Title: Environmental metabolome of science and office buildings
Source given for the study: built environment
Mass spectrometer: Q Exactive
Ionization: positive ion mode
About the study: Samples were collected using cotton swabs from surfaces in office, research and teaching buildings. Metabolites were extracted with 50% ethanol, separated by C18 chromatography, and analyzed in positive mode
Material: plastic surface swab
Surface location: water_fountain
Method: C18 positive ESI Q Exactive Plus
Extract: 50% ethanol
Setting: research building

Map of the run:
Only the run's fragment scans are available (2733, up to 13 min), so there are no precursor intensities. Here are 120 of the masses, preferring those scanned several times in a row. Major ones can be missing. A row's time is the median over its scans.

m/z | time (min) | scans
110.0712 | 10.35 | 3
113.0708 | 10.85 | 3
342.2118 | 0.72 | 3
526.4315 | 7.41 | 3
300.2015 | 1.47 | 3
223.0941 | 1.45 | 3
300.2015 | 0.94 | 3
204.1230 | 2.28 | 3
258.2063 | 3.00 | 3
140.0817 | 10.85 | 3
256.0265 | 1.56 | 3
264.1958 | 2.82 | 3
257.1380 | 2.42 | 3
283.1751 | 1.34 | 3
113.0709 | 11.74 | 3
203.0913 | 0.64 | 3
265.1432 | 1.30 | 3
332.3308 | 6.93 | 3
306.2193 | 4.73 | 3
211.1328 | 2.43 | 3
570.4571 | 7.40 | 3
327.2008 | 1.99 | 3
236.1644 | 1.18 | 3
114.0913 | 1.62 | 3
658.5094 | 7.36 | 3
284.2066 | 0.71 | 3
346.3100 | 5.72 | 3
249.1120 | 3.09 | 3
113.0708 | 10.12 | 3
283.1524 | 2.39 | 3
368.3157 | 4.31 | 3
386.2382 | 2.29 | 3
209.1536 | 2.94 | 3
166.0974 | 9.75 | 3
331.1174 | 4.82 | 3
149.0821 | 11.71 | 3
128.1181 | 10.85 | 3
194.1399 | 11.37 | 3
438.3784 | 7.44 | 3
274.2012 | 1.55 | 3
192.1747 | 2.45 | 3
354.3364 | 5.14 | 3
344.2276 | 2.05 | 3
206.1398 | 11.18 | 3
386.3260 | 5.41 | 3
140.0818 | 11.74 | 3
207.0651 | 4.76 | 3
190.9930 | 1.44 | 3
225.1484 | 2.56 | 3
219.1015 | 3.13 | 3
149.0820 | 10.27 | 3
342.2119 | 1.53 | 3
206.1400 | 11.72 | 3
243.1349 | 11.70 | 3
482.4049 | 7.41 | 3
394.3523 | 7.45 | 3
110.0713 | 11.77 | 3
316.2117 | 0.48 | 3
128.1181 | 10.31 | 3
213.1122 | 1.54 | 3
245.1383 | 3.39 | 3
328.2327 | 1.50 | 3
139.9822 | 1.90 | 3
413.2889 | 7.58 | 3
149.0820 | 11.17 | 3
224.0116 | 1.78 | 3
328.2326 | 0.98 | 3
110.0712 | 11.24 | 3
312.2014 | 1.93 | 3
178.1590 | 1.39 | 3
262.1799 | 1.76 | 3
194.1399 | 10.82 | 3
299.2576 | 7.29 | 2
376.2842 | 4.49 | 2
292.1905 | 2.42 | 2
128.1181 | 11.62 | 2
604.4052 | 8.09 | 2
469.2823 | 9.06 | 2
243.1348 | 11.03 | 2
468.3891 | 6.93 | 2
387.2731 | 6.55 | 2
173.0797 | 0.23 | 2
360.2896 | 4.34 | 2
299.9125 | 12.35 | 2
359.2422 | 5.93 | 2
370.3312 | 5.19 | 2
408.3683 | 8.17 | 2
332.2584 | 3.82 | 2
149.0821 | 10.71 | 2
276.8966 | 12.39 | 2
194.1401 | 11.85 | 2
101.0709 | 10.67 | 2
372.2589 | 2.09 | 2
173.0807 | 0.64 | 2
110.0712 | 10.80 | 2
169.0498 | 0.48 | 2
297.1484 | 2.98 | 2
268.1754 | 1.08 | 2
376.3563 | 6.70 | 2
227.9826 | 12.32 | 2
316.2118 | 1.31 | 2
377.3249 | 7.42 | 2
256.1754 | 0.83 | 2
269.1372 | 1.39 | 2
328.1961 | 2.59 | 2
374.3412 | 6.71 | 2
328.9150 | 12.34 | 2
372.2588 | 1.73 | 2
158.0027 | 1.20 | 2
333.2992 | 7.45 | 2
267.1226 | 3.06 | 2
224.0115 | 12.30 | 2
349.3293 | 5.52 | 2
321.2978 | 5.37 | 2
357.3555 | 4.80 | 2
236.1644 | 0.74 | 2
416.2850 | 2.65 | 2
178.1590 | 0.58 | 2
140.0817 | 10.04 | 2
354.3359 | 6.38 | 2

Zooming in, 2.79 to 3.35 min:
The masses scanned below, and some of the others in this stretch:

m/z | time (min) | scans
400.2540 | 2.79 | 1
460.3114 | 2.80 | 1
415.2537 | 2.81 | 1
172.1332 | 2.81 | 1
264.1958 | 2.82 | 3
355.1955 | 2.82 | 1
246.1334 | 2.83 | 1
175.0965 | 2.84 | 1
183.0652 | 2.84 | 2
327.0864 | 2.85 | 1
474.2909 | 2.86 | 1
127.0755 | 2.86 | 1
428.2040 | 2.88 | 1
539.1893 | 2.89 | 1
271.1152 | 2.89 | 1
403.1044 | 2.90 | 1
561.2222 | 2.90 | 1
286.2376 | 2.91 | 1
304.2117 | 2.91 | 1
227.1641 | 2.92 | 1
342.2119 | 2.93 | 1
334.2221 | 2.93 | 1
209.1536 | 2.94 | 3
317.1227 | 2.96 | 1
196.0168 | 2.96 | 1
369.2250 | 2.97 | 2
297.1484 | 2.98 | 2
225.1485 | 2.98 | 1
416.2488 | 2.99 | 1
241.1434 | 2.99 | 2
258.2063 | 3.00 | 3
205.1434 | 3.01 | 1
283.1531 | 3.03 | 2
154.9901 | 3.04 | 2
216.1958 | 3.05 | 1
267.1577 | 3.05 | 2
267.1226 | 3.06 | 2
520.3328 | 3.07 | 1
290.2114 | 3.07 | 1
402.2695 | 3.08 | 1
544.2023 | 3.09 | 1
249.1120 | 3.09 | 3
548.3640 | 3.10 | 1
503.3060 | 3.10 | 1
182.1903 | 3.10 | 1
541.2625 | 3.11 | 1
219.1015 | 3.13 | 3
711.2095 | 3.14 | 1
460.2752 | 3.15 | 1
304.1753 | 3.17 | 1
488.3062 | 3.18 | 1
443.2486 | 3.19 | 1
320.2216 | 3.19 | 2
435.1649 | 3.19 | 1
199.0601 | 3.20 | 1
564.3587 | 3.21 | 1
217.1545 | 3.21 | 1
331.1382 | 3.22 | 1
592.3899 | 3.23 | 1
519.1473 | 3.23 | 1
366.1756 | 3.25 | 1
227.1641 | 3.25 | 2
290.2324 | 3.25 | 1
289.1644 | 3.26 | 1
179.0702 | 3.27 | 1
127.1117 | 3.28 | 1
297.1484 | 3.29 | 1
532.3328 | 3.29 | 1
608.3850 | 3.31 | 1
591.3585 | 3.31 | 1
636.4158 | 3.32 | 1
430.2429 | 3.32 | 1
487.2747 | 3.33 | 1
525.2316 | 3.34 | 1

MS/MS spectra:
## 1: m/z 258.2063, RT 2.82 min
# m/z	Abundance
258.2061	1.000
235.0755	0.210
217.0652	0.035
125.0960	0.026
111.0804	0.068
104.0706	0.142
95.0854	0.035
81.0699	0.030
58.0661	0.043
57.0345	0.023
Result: Ion formula probably C14H28NO3+.

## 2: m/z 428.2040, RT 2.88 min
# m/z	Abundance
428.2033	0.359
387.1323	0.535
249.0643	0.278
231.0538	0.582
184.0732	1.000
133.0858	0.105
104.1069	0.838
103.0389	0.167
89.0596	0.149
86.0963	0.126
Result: Probably LPC 9:1;O2, C17H34NO9P, as [M+H]+.
Annotated peaks:
86.0963 = C5H12N+
89.0596 = C4H9O2+
103.0389 = C4H7O3+
104.1069 = C5H14NO+
133.0858 = C6H13O3+
184.0732 = C5H15NO4P+
428.2033 = precursor

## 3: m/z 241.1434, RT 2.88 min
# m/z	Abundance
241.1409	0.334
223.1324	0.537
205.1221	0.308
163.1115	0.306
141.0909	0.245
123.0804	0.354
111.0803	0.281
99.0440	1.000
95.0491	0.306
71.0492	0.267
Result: The ion is C13H21O4+.
Annotated peaks:
71.0492 = C4H7O+ loss of C9H14O3
95.0491 = C6H7O+ loss of C7H14O3
99.0440 = C5H7O2+ loss of C8H14O2
111.0803 = C7H11O+ loss of C6H10O3
123.0804 = C8H11O+ loss of C5H10O3
141.0909 = C8H13O2+ loss of C5H8O2
163.1115 = C11H15O+ loss of C2H6O3
205.1221 = C13H17O2+ loss of 2 H2O
223.1324 = C13H19O3+ loss of H2O
241.1409 = precursor
Structure candidates for C13H20O4 [M+H]+, most likely first:
tridecane-2,5,8,11-tetrone, CCC(=O)CCC(=O)CCC(=O)CCC(C)=O (0.10)
tridecane-2,5,8,12-tetrone, CC(=O)CCCC(=O)CCC(=O)CCC(C)=O (0.06)
tridecane-2,5,9,12-tetrone, CC(=O)CCC(=O)CCCC(=O)CCC(C)=O (0.06)
something else (0.78)

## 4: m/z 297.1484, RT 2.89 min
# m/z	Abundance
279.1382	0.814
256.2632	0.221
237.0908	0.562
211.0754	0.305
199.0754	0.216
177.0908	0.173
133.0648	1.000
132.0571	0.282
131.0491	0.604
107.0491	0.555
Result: The ion is C19H21O3+.
Annotated peaks:
107.0491 = C7H7O+ loss of C12H14O2
131.0491 = C9H7O+ loss of C10H14O2
132.0571 = C9H8O+•
133.0648 = C9H9O+ loss of C10H12O2
177.0908 = C11H13O2+ loss of C8H8O
199.0754 = C13H11O2+ loss of C6H10O
211.0754 = C14H11O2+ loss of C5H10O
237.0908 = C16H13O2+ loss of C3H8O
279.1382 = C19H19O2+ loss of H2O

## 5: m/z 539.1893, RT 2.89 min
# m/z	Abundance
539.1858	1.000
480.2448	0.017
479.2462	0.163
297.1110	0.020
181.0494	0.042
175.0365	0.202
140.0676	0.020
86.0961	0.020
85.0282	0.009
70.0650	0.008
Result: Likely formula C27H32O10 ([M+Na]+, ion C27H32NaO10+).
Annotated peaks:
85.0282 = C4H5O2+
175.0365 = C8H8NaO3+
181.0494 = C9H9O4+
297.1110 = C18H17O4+
539.1858 = precursor
Structure candidates for C27H32O10 [M+Na]+, most likely first:
COc1cc(C(O)C(CO)Oc2ccc(C(O)C(CO)c3ccc(O)c(OC)c3)cc2OC)ccc1O (0.24)
something else (0.76)

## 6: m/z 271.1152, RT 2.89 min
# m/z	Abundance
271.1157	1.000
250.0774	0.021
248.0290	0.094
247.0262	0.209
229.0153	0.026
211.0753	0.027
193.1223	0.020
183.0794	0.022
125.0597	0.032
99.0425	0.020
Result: The ion is C11H20NaO6+. Another ion of the same compound would help confirm this.

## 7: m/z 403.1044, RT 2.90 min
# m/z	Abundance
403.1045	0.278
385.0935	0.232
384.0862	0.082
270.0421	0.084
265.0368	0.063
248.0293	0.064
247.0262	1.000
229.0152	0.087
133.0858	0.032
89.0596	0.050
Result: Likely iron adduct ion: FeC16H27O8+.

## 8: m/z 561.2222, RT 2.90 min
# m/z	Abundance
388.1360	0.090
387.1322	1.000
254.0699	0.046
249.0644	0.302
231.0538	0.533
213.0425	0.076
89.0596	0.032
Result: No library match. Tentative formulas, best first: C23H37N4O10S+, score 0.13.

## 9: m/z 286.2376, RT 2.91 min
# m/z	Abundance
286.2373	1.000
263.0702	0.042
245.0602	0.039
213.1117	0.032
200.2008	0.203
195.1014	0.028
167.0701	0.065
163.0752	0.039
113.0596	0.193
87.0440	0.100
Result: Ion formula probably C16H32NO3+.
Annotated peaks:
87.0440 = C4H7O2+ loss of C12H25NO
113.0596 = C6H9O2+ loss of C10H23NO
200.2008 = C12H26NO+ loss of C4H6O2
286.2373 = precursor
Structure candidates for C16H31NO3 [M+H]+, most likely first:
2-[2-hydroxypentyl(pentyl)amino]ethyl (E)-but-2-enoate, CC=CC(=O)OCCN(CCCCC)CC(O)CCC (0.05)
2-[butyl(2-hydroxyhexyl)amino]ethyl (E)-but-2-enoate, CC=CC(=O)OCCN(CCCC)CC(O)CCCC (0.04)
2-[hexyl(2-hydroxybutyl)amino]ethyl (E)-but-2-enoate, CC=CC(=O)OCCN(CCCCCC)CC(O)CC (0.04)
2-[ethyl(2-hydroxyoctyl)amino]ethyl (E)-but-2-enoate, CC=CC(=O)OCCN(CC)CC(O)CCCCCC (0.03)
something else (0.84)

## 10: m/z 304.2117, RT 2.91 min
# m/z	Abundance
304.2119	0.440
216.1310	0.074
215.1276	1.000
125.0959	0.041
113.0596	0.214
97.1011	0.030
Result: Likely formula C15H30NO5 ([M]+, ion C15H30NO5+). This scan alone may not settle the call.
Annotated peaks:
113.0596 = C6H9O2+ loss of C9H21NO3
125.0959 = C8H13O+ loss of C7H17NO4
215.1276 = C11H19O4+ loss of C4H11NO
304.2119 = precursor
Structure candidates for C15H30NO5 [M]+, most likely first:
C[N+](C)(CCO)CCOC(=O)CCCCCCCC(=O)O (in silico) (0.13)
something else (0.87)

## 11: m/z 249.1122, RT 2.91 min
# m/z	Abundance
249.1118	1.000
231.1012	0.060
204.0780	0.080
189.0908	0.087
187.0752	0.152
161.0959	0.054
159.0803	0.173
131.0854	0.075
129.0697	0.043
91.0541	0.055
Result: The ion is C14H17O4+.
Annotated peaks:
91.0541 = C7H7+ loss of C7H10O4
129.0697 = C10H9+ loss of C4H8O4
131.0854 = C10H11+ loss of C4H6O4
159.0803 = C11H11O+ loss of C3H6O3
161.0959 = C11H13O+ loss of C3H4O3
187.0752 = C12H11O2+ loss of C2H6O2
189.0908 = C12H13O2+ loss of C2H4O2
204.0780 = C12H12O3+•
231.1012 = C14H15O3+ loss of H2O
249.1118 = precursor

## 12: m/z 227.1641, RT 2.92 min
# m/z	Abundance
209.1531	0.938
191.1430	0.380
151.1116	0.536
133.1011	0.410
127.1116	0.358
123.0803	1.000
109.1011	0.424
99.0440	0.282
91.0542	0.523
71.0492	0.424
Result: Likely formula C13H22O3 ([M+H]+, ion C13H23O3+).
Annotated peaks:
71.0492 = C4H7O+ loss of C9H16O2
91.0542 = C7H7+
99.0440 = C5H7O2+ loss of C8H16O
109.1011 = C8H13+ loss of C5H10O3
123.0803 = C8H11O+ loss of C5H12O2
127.1116 = C8H15O+ loss of C5H8O2
133.1011 = C10H13+
151.1116 = C10H15O+ loss of C3H8O2
191.1430 = C13H19O+ loss of 2 H2O
209.1531 = C13H21O2+ loss of H2O
Structure candidates for C13H22O3 [M+H]+, most likely first:
6,6-dimethyl-2,5,10-undecanetrione, CC(=O)CCCC(C)(C)C(=O)CCC(C)=O (0.16)
something else (0.84)

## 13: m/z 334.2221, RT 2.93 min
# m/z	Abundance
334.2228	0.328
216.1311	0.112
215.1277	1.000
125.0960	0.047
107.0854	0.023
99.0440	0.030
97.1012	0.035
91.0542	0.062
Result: Ion formula probably C16H32NO6+. This scan alone may not settle the call.
Annotated peaks:
91.0542 = C7H7+
125.0960 = C8H13O+
215.1277 = C11H19O4+ loss of C5H13NO2
334.2228 = precursor

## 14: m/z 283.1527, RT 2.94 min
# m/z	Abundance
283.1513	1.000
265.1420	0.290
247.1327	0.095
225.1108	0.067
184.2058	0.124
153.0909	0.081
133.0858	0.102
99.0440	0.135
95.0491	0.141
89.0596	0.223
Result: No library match. Formula: undetermined. Precursor loses H2O to 265.1420, 2 H2O to 247.1327. Small ions: 133.0858 C6H13O3+, 99.0440 C5H7O2+, 95.0491 C6H7O+, 89.0596 C4H9O2+. Possible markers: 133.0858 (polyethylene glycol unit), 89.0596 (polyethylene glycol unit).

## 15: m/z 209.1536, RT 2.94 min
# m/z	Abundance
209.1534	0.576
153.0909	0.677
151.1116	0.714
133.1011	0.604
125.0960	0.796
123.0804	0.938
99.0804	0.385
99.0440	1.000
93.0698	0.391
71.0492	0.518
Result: Appears at about the same time as scan 12, and together they fit one molecule, C13H22O3, as [M+H]+ there and [M+H-H2O]+ here. That would make the ion C13H21O2+.
Annotated peaks:
71.0492 = C4H7O+ loss of C9H14O
93.0698 = C7H9+ loss of C6H12O2
99.0440 = C5H7O2+ loss of C8H14
99.0804 = C6H11O+ loss of C7H10O
123.0804 = C8H11O+ loss of C5H10O
125.0960 = C8H13O+ loss of C5H8O
133.1011 = C10H13+ loss of C3H8O2
151.1116 = C10H15O+ loss of C3H6O
153.0909 = C9H13O2+ loss of C4H8
209.1534 = precursor

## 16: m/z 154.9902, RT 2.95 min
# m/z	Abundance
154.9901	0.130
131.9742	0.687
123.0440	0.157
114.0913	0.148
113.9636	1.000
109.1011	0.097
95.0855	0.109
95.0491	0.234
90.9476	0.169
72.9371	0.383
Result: Likely iron adduct ion: FeC4H7N2O+.

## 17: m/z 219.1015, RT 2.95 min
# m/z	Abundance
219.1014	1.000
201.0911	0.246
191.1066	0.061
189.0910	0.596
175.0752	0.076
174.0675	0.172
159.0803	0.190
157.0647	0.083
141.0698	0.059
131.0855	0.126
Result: The ion is C13H15O3+.
Annotated peaks:
131.0855 = C10H11+ loss of C3H4O3
141.0698 = C11H9+ loss of C2H6O3
157.0647 = C11H9O+ loss of C2H6O2
159.0803 = C11H11O+ loss of C2H4O2
174.0675 = C11H10O2+•
175.0752 = C11H11O2+ loss of C2H4O
189.0910 = C12H13O2+ loss of CH2O
191.1066 = C12H15O2+ loss of CO
201.0911 = C13H13O2+ loss of H2O
219.1014 = precursor

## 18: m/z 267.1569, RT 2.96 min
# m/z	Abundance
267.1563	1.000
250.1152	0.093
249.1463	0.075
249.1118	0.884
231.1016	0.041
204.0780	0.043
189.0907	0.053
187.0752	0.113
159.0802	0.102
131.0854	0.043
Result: Ion formula probably C13H24NaO4+. This scan alone may not settle the call.

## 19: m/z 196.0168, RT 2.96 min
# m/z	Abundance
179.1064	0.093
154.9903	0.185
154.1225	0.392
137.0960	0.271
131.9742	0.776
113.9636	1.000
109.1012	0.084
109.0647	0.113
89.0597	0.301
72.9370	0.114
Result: Likely iron adduct ion: FeC6H10N3O+.

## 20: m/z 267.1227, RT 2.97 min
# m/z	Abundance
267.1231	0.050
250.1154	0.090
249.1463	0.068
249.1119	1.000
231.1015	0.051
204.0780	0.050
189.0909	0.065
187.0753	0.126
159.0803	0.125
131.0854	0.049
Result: Likely formula C14H18O5 ([M+H]+, ion C14H19O5+).
Annotated peaks:
131.0854 = C10H11+ loss of C4H8O5
159.0803 = C11H11O+ loss of C3H8O4
187.0753 = C12H11O2+
189.0909 = C12H13O2+ loss of C2H6O3
231.1015 = C14H15O3+ loss of 2 H2O
249.1119 = C14H17O4+ loss of H2O
267.1231 = precursor

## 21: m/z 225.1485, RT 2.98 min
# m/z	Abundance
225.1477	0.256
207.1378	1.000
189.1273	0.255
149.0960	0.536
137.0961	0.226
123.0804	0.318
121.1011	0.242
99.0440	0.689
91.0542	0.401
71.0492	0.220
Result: Likely formula C13H20O3 ([M+H]+, ion C13H21O3+).
Annotated peaks:
71.0492 = C4H7O+ loss of C9H14O2
91.0542 = C7H7+ loss of C6H14O3
99.0440 = C5H7O2+ loss of C8H14O
121.1011 = C9H13+ loss of C4H8O3
123.0804 = C8H11O+ loss of C5H10O2
137.0961 = C9H13O+ loss of C4H8O2
149.0960 = C10H13O+ loss of C3H8O2
189.1273 = C13H17O+ loss of 2 H2O
207.1378 = C13H19O2+ loss of H2O
225.1477 = precursor

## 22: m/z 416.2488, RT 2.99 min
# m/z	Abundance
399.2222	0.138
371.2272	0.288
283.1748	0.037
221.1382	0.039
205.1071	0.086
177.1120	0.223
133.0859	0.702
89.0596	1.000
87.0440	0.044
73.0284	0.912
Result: Likely formula C17H34O10 ([M+NH4]+, ion C17H38NO10+). Class: Carboxylic acids and derivatives.
Annotated peaks:
73.0284 = C3H5O2+
87.0440 = C4H7O2+
89.0596 = C4H9O2+
133.0859 = C6H13O3+
177.1120 = C8H17O4+
205.1071 = C9H17O5+
371.2272 = C16H35O9+ loss of CH3NO
399.2222 = C17H35O10+ loss of NH3
Structure candidates for C17H34O10 [M+NH4]+, most likely first:
O=COCCOCCOCCOCCOCCOCCOCCOCCO (in silico) (0.21)
something else (0.79)

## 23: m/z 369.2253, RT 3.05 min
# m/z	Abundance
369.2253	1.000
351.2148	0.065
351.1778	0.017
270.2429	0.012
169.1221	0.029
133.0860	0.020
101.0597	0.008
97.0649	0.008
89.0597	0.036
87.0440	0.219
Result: Likely formula C18H34O6 ([M+Na]+, ion C18H34NaO6+).
Annotated peaks:
87.0440 = C4H7O2+
89.0597 = C4H9O2+
133.0860 = C6H13O3+
169.1221 = C10H17O2+
351.2148 = C18H32NaO5+ loss of H2O
369.2253 = precursor

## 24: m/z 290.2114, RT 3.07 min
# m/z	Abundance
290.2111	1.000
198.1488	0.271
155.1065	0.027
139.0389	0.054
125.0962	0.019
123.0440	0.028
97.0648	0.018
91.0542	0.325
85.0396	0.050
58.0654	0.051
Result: Likely formula C18H28NO2 ([M]+, ion C18H28NO2+).
Annotated peaks:
58.0654 = C3H8N+
91.0542 = C7H7+ loss of C11H21NO2
97.0648 = C6H9O+ loss of C12H19NO
123.0440 = C7H7O2+ loss of C11H21N
125.0962 = C8H13O+ loss of C10H15NO
155.1065 = C9H15O2+ loss of C9H13N
198.1488 = C11H20NO2+ loss of C7H8
290.2111 = precursor

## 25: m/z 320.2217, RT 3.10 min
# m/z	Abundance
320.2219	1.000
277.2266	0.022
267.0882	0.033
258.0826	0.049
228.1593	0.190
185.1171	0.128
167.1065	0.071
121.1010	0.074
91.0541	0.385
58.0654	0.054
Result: The ion is C19H30NO3+.
Annotated peaks:
58.0654 = C3H8N+
91.0541 = C7H7+
121.1010 = C9H13+ loss of C10H17NO3
167.1065 = C10H15O2+ loss of C9H15NO
185.1171 = C10H17O3+ loss of C9H13N
228.1593 = C12H22NO3+ loss of C7H8
320.2219 = precursor

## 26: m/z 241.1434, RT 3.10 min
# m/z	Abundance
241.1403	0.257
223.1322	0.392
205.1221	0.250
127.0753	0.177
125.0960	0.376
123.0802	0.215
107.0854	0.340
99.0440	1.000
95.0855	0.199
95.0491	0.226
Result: Likely formula C13H20O4 ([M+H]+, ion C13H21O4+).
Annotated peaks:
95.0491 = C6H7O+ loss of C7H14O3
95.0855 = C7H11+ loss of C6H10O4
99.0440 = C5H7O2+ loss of C8H14O2
107.0854 = C8H11+ loss of C5H10O4
123.0802 = C8H11O+ loss of C5H10O3
125.0960 = C8H13O+ loss of C5H8O3
127.0753 = C7H11O2+ loss of C6H10O2
205.1221 = C13H17O2+ loss of 2 H2O
223.1322 = C13H19O3+ loss of H2O

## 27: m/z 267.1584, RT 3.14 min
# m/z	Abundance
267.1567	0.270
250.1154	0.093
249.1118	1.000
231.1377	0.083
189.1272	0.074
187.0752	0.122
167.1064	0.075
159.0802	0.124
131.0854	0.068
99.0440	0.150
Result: Ion formula probably C15H23O4+. This scan alone may not settle the call. Much of the strong signal is not assigned to this ion.

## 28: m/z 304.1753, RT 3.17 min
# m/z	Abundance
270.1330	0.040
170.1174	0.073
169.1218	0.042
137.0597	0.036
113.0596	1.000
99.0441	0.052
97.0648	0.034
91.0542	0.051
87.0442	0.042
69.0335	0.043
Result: [M+NH4]+ of C14H22O6; best candidate, uncertain: C=C(C)C(=O)OCCOCCOCCOC(=O)C(=C)C.
Annotated peaks:
69.0335 = C4H5O+
87.0442 = C4H7O2+
91.0542 = C7H7+
99.0441 = C5H7O2+
113.0596 = C6H9O2+ loss of C8H17NO4
169.1218 = C10H17O2+ loss of C4H9NO4
170.1174 = C9H16NO2+ loss of C5H10O4
270.1330 = C13H20NO5+
Structure candidates for C14H22O6 [M+NH4]+, most likely first:
C=C(C)C(=O)OCCOCCOCCOC(=O)C(=C)C (0.60)
9,10-dihydro-(6R,11R,12R,14R)-colletodiol, CC1CC(O)C(O)CCC(=O)OC(C)CC=CC(=O)O1 (0.03)
8-[2-(2-methylprop-2-enoyloxy)ethoxy]-8-oxooctanoic acid, C=C(C)C(=O)OCCOC(=O)CCCCCCC(=O)O (0.03)
something else (0.34)

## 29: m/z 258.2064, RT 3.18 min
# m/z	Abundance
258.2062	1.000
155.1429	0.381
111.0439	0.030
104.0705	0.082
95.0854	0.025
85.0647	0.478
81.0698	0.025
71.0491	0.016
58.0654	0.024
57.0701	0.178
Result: The ion is C14H28NO3+.
Annotated peaks:
57.0701 = C4H9+
81.0698 = C6H9+ loss of C8H19NO3
85.0647 = C5H9O+ loss of C9H19NO2
95.0854 = C7H11+ loss of C7H17NO3
111.0439 = C6H7O2+
155.1429 = C10H19O+ loss of C4H9NO2
258.2062 = precursor

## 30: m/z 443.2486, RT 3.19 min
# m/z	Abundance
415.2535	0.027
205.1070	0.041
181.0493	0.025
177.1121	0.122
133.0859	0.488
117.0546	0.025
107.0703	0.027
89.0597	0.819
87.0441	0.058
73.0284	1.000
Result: Likely formula C19H38O11 ([M+H]+, ion C19H39O11+).
Annotated peaks:
73.0284 = C3H5O2+
87.0441 = C4H7O2+
89.0597 = C4H9O2+
133.0859 = C6H13O3+
177.1121 = C8H17O4+
205.1070 = C9H17O5+
Structure candidates for C19H38O11 [M+H]+, most likely first:
O=COCCOCCOCCOCCOCCOCCOCCOCCOCCO (in silico) (0.17)
O=C(O)CCOCCOCCOCCOCCOCCOCCOCCOCCO (0.05)
something else (0.78)

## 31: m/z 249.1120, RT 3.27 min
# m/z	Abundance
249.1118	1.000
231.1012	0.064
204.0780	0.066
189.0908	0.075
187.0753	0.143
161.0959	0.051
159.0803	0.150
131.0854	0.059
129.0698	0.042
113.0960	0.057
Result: This mass peaks at the same time as that of scan 20, and together they fit one molecule, C14H18O5, as [M+H]+ there and [M+H-H2O]+ here. The ion is then C14H17O4+.
Annotated peaks:
113.0960 = C7H13O+ loss of C7H4O3
129.0698 = C10H9+ loss of C4H8O4
131.0854 = C10H11+ loss of C4H6O4
159.0803 = C11H11O+ loss of C3H6O3
161.0959 = C11H13O+ loss of C3H4O3
187.0753 = C12H11O2+ loss of C2H6O2
189.0908 = C12H13O2+ loss of C2H4O2
204.0780 = C12H12O3+•
231.1012 = C14H15O3+ loss of H2O
249.1118 = precursor

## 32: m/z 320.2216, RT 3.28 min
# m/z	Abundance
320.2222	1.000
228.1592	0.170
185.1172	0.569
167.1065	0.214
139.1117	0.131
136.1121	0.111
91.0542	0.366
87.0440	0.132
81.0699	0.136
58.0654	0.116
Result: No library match. Tentative formulas, best first: C19H30NO3+, score 0.84. Assuming C19H30NO3+: fragments: 228.1592 C12H22NO3+, 185.1172 C10H17O3+, 167.1065 C10H15O2+, 139.1117 C9H15O+, 136.1121 C9H14N+, 91.0542 C7H7+, 87.0440 C4H7O2+, 81.0699 C6H9+, 58.0654 C3H8N+.

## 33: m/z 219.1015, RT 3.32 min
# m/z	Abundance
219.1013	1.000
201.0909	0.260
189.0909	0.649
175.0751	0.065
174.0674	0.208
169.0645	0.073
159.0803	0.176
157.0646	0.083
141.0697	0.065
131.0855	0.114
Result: The ion is C13H15O3+.
Annotated peaks:
131.0855 = C10H11+ loss of C3H4O3
141.0697 = C11H9+ loss of C2H6O3
157.0646 = C11H9O+ loss of C2H6O2
159.0803 = C11H11O+ loss of C2H4O2
169.0645 = C12H9O+
174.0674 = C11H10O2+•
175.0751 = C11H11O2+ loss of C2H4O
189.0909 = C12H13O2+ loss of CH2O
201.0909 = C13H13O2+ loss of H2O
219.1013 = precursor

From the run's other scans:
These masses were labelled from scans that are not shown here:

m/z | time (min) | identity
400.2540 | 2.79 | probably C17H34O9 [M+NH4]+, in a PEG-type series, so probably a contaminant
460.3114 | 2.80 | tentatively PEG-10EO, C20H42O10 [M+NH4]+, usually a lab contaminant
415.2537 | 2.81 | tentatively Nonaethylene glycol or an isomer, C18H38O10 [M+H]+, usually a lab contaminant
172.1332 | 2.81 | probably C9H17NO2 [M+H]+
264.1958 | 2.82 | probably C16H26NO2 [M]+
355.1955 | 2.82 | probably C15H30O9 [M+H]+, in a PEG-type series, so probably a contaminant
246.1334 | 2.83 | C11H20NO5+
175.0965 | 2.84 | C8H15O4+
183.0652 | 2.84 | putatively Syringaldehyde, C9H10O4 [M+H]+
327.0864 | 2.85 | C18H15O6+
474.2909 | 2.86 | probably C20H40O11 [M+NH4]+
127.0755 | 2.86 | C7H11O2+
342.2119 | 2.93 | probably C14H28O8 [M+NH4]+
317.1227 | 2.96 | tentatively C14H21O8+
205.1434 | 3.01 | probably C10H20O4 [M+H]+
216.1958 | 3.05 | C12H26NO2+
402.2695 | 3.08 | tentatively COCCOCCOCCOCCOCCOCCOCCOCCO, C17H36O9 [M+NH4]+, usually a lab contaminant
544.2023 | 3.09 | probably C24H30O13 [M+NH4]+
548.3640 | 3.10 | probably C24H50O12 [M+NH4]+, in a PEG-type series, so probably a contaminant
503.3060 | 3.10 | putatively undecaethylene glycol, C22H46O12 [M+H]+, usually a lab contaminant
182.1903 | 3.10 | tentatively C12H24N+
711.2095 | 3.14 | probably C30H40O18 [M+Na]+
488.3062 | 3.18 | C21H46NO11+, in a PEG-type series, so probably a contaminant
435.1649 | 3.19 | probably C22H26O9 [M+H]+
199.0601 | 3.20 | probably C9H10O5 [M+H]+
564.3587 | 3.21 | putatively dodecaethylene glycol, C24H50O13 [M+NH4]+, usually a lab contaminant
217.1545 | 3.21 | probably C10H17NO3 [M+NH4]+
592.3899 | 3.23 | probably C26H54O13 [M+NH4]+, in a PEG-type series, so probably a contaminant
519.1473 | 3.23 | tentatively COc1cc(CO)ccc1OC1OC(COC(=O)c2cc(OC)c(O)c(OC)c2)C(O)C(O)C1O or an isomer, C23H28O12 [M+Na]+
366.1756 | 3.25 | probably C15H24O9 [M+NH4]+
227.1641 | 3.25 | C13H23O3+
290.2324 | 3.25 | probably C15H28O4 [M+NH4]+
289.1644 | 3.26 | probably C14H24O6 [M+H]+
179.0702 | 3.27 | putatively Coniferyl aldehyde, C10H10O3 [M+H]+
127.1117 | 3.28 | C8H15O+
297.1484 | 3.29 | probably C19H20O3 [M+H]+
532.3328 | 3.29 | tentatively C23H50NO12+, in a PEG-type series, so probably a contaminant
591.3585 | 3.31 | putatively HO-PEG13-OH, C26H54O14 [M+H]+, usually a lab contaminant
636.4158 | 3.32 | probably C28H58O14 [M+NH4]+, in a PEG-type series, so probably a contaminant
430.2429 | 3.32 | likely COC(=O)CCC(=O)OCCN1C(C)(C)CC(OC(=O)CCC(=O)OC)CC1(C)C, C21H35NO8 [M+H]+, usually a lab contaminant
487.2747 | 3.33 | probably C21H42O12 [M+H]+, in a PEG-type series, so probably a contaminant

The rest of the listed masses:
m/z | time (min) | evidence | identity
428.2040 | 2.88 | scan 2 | likely LPC 9:1;O2, C17H34NO9P [M+H]+
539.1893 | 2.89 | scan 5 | probably C27H32O10 [M+Na]+
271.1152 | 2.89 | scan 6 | probably C11H20NaO6+
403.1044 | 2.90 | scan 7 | probably an iron adduct ion
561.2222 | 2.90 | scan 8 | unlabelled
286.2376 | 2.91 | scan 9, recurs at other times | tentatively C16H32NO3+ (perhaps background, or a peak's tail)
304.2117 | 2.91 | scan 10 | probably C15H30NO5 [M]+
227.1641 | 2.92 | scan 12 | probably C13H22O3 [M+H]+
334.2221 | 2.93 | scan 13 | tentatively C16H32NO6+
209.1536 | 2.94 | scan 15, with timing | probably [M+H-H2O]+ of the molecule that gives 227.1641 (C13H22O3)
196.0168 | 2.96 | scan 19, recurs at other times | probably an iron adduct ion (perhaps background, or a peak's tail)
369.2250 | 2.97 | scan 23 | probably C18H34O6 [M+Na]+
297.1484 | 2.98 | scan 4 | C19H21O3+
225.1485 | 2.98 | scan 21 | probably C13H20O3 [M+H]+
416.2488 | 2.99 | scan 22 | probably C17H34O10 [M+NH4]+, in a PEG-type series, so probably a contaminant
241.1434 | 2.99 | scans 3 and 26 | probably C13H20O4 [M+H]+
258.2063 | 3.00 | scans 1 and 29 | tentatively C14H28NO3+
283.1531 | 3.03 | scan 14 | unlabelled
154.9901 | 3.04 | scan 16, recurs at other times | probably an iron adduct ion (perhaps background, or a peak's tail)
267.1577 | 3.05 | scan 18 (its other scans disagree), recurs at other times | tentatively C13H24NaO4+ (perhaps background, or a peak's tail)
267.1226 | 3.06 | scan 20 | probably C14H18O5 [M+H]+
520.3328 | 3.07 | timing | probably [M+NH4]+ of the molecule that gives 503.3060 (putatively undecaethylene glycol), usually a lab contaminant
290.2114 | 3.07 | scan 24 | probably C18H28NO2 [M]+
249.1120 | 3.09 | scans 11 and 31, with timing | probably [M+H-H2O]+ of the molecule that gives 267.1226 (C14H18O5)
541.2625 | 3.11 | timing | probably [M+K]+ of the molecule that gives 503.3060 (putatively undecaethylene glycol), usually a lab contaminant
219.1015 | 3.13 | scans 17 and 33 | C13H15O3+
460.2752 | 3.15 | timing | probably [M+NH4]+ of the molecule that gives 443.2486 (C19H38O11), in a PEG-type series, so probably a contaminant
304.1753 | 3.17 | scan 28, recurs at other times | tentatively C=C(C)C(=O)OCCOCCOCCOC(=O)C(=C)C, C14H22O6 [M+NH4]+, usually a lab contaminant (perhaps background, or a peak's tail)
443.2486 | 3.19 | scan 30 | probably C19H38O11 [M+H]+, in a PEG-type series, so probably a contaminant
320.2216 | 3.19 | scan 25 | C19H30NO3+
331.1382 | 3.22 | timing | probably [M+H-H2O]+ of the molecule that gives 366.1756 (C15H24O9)
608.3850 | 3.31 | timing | probably [M+NH4]+ of the molecule that gives 591.3585 (putatively HO-PEG13-OH), usually a lab contaminant
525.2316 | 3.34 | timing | probably [M+K]+ of the molecule that gives 487.2747 (C21H42O12), in a PEG-type series, so probably a contaminant

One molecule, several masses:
- At 2.92 min, 2 masses probably come from one molecule, C13H22O3: 227.1641 [M+H]+ and 209.1536 [M+H-H2O]+.
- At 3.06 min, 2 masses probably come from one molecule, C14H18O5: 267.1226 [M+H]+ and 249.1120 [M+H-H2O]+.
- At 3.10 min, 3 masses probably come from one molecule, putatively undecaethylene glycol (C22H46O12), usually a lab contaminant: 503.3060 [M+H]+, 520.3328 [M+NH4]+ and 541.2625 [M+K]+.
- At 3.19 min, 2 masses probably come from one molecule, C19H38O11, in a PEG-type series, so probably a contaminant: 443.2486 [M+H]+ and 460.2752 [M+NH4]+.
- At 3.25 min, 2 masses probably come from one molecule, C15H24O9: 366.1756 [M+NH4]+ and 331.1382 [M+H-H2O]+.
- At 3.31 min, 2 masses probably come from one molecule, putatively HO-PEG13-OH (C26H54O14), usually a lab contaminant: 591.3585 [M+H]+ and 608.3850 [M+NH4]+.
- At 3.33 min, 2 masses probably come from one molecule, C21H42O12, in a PEG-type series, so probably a contaminant: 487.2747 [M+H]+ and 525.2316 [M+K]+.